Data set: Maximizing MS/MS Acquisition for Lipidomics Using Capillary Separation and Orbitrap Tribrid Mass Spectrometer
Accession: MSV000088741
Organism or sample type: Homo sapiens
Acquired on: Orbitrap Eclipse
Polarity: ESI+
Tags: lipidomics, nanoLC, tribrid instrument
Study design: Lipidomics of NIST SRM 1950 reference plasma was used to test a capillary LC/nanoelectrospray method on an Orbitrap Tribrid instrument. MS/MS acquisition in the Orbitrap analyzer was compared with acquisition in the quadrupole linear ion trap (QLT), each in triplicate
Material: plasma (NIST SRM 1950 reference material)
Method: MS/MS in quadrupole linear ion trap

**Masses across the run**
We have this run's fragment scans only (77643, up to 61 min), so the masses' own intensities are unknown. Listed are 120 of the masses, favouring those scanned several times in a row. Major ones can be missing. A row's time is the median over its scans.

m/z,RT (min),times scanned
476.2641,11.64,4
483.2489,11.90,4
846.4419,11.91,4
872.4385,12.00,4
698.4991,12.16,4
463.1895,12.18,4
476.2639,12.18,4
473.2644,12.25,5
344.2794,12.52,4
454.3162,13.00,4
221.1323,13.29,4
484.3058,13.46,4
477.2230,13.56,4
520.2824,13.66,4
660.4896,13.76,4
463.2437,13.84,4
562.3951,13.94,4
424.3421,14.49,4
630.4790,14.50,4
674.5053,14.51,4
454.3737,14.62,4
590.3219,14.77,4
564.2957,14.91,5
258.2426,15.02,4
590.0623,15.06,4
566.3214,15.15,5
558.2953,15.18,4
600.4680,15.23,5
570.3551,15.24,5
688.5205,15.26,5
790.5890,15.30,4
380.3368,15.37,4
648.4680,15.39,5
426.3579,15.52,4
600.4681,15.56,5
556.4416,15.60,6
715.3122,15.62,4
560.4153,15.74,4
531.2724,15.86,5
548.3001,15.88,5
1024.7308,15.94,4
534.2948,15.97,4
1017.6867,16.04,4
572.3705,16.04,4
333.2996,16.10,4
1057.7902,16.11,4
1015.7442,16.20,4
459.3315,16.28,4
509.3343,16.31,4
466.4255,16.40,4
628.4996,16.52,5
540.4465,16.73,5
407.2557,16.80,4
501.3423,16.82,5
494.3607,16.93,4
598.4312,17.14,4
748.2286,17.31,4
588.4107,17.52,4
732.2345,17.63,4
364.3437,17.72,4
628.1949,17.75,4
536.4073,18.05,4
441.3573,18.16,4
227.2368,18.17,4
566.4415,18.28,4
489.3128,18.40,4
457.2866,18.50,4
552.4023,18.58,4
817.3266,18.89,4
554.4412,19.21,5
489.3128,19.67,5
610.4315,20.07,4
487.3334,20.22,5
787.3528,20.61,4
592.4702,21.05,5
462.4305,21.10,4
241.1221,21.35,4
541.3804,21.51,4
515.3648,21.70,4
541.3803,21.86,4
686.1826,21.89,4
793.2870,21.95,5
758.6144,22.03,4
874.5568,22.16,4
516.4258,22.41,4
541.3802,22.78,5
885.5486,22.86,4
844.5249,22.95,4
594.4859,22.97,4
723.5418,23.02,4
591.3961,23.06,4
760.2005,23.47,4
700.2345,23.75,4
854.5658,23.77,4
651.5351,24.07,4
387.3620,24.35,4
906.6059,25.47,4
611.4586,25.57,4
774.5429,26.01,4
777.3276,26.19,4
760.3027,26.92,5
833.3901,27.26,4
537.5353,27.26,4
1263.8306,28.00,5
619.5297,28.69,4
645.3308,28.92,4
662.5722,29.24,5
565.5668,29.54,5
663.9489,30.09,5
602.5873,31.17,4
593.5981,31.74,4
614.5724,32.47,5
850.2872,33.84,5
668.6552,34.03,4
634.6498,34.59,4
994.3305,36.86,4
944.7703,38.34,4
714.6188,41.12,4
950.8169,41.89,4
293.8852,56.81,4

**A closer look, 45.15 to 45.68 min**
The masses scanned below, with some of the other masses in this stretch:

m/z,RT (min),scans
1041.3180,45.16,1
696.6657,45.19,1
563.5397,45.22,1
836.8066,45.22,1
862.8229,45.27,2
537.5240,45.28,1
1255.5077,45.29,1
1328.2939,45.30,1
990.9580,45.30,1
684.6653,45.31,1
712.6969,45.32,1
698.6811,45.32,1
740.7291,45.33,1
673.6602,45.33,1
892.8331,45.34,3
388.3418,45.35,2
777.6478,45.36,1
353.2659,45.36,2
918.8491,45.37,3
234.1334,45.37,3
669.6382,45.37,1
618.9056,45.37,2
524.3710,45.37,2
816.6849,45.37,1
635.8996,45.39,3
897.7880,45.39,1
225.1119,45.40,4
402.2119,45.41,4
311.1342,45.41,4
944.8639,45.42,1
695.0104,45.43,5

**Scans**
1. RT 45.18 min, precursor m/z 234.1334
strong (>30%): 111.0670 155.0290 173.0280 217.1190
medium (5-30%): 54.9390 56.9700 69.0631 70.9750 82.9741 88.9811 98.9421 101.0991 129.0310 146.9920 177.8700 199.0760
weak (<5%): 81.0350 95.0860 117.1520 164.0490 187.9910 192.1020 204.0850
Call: Best ion formula, uncertain: C10H20NO5+. Some main peaks are unassigned, so the spectrum may be mixed.

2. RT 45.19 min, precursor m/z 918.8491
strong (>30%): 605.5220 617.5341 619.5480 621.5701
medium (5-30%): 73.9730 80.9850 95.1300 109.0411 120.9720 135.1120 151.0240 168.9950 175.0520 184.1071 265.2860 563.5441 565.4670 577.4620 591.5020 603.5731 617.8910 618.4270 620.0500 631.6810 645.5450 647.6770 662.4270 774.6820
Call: Best ion formula, uncertain: C58H112NO6+.

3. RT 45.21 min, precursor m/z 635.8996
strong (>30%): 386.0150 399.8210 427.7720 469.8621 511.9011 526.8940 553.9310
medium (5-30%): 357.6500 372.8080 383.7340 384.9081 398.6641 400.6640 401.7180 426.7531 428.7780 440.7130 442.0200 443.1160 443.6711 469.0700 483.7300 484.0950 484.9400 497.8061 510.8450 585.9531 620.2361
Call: Reads as inorganic or metal-containing ion. (p = 0.65)

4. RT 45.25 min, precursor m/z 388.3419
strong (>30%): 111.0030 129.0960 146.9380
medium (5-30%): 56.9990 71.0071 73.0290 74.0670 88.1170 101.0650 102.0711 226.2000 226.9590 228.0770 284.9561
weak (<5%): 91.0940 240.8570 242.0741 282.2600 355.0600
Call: Best ion formula, uncertain: C22H46NO4+. This scan alone may not settle the call. Some main peaks are unassigned, so the spectrum may be mixed.

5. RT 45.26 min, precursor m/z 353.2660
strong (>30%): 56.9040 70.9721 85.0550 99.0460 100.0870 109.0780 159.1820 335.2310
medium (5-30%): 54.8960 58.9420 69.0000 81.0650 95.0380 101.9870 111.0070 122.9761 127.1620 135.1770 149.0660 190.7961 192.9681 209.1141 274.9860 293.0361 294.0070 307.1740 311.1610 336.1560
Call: No formula scored well. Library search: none.

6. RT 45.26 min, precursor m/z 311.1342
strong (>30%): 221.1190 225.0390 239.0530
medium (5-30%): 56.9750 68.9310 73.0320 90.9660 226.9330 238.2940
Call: Reads as siloxane background ion. This scan alone may not settle the call. (p = 0.93)

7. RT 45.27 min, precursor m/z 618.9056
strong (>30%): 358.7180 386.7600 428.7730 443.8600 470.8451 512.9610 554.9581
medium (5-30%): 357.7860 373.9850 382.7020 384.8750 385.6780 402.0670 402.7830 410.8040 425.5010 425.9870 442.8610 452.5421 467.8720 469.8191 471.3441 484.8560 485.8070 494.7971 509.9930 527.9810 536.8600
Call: Reads as inorganic or metal-containing ion. (p = 0.65)

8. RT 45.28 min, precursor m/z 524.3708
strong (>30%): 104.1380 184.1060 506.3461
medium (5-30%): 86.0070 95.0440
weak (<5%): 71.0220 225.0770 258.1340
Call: The ion is C26H55NO7P+. This scan alone may not settle the call. Some main peaks are unassigned, so the spectrum may be mixed.

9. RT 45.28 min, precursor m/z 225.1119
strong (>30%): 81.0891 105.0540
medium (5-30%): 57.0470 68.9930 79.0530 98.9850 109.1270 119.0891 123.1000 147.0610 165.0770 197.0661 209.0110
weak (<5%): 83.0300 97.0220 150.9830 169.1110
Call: Best ion formula, uncertain: C12H17O4+. (p = 0.54).
Peak assignments:
- 79.0530 C6H7+
- 105.0540 C4H9O3+

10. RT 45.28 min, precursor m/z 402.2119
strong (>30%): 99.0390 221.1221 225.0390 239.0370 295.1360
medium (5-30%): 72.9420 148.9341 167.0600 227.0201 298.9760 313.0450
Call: Reads as siloxane background ion. This scan alone may not settle the call. (p = 0.93)

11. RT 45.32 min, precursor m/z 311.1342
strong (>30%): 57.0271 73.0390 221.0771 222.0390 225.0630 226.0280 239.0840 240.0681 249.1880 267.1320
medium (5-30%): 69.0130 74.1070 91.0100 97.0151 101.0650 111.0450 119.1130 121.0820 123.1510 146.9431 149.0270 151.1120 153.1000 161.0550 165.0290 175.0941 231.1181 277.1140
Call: Reads as siloxane background ion. This scan alone may not settle the call. (p = 0.93)

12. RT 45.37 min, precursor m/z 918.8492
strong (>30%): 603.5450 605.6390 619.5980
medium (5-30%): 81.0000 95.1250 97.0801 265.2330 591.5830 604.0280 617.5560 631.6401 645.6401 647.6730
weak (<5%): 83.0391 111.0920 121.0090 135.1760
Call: Best ion formula, uncertain: C58H112NO6+.

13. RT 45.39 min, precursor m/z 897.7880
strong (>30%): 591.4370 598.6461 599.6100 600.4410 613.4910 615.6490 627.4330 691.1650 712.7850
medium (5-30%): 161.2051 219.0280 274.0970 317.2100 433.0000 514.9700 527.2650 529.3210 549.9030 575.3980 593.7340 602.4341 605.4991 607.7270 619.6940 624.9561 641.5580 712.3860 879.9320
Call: Best ion formula, uncertain: C56H106NaO6+. This ion alone may not settle the call.

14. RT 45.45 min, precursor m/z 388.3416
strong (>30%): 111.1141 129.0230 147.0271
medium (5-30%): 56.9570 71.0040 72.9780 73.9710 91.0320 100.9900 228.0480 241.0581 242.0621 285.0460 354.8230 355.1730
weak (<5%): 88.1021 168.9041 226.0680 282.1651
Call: Best ion formula, uncertain: C22H46NO4+. This scan alone may not settle the call. Some main peaks are unassigned, so the spectrum may be mixed.

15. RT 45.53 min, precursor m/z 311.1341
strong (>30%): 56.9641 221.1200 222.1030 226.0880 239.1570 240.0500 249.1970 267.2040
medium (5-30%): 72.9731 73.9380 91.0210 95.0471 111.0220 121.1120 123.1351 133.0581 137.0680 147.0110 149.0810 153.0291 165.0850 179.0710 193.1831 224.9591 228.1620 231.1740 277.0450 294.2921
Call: Reads as siloxane background ion. This scan alone may not settle the call. (p = 0.93)

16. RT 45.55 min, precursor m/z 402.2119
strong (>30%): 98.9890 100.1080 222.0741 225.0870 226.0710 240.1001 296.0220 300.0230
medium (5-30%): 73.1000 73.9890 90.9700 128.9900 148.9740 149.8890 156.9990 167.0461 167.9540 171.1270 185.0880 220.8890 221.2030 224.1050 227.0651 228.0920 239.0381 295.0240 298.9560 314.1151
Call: Reads as siloxane background ion. This scan alone may not settle the call. (p = 0.93)

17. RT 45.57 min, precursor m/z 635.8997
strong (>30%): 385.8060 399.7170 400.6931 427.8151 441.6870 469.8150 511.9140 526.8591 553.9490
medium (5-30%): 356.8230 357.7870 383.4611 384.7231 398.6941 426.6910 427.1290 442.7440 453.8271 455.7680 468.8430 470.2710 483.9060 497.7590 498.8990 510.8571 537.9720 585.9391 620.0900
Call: Reads as inorganic or metal-containing ion. (p = 0.65)

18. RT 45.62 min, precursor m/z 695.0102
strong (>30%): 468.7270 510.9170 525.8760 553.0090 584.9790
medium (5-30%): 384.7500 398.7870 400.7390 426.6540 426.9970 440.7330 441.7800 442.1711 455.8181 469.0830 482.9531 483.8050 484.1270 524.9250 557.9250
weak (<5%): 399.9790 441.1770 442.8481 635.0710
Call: Reads as inorganic or metal-containing ion. (p = 0.65)

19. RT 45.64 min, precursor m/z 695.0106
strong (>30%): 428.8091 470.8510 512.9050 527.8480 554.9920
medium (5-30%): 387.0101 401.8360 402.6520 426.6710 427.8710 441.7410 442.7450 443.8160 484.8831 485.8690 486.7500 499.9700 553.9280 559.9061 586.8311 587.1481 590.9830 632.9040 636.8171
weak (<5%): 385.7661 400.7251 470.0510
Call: Reads as inorganic or metal-containing ion. (p = 0.65)

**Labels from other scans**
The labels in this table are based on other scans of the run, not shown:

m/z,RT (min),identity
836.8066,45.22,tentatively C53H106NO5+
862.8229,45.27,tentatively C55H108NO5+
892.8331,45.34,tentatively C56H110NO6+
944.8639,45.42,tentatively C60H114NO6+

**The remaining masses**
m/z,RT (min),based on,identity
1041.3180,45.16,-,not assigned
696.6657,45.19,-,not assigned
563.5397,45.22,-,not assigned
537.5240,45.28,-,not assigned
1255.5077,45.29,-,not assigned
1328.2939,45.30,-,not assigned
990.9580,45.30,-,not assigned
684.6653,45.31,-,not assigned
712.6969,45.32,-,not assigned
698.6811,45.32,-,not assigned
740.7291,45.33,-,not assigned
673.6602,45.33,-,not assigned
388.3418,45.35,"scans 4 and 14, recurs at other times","tentatively C22H46NO4+ (the spectrum may be mixed) (perhaps background, or a peak's tail)"
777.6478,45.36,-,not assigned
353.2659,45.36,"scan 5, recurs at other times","not assigned (perhaps background, or a peak's tail)"
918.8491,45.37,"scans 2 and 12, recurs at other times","tentatively C58H112NO6+ (perhaps background, or a peak's tail)"
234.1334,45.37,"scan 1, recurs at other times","tentatively C10H20NO5+ (the spectrum may be mixed) (perhaps background, or a peak's tail)"
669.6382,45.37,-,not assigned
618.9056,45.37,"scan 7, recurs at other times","probably an inorganic or metal-containing ion (perhaps background, or a peak's tail)"
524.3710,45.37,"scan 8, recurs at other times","probably C26H55NO7P+ (the spectrum may be mixed) (perhaps background, or a peak's tail)"
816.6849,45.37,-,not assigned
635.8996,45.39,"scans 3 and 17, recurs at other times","probably an inorganic or metal-containing ion (perhaps background, or a peak's tail)"
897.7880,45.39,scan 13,tentatively C56H106NaO6+
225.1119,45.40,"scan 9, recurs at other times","tentatively C12H17O4+ (perhaps background, or a peak's tail)"
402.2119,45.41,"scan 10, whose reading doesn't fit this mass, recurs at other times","not assigned (perhaps background, or a peak's tail)"
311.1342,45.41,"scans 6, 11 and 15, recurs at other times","probably a siloxane background ion (perhaps background, or a peak's tail)"
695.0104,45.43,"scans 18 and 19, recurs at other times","probably an inorganic or metal-containing ion (perhaps background, or a peak's tail)"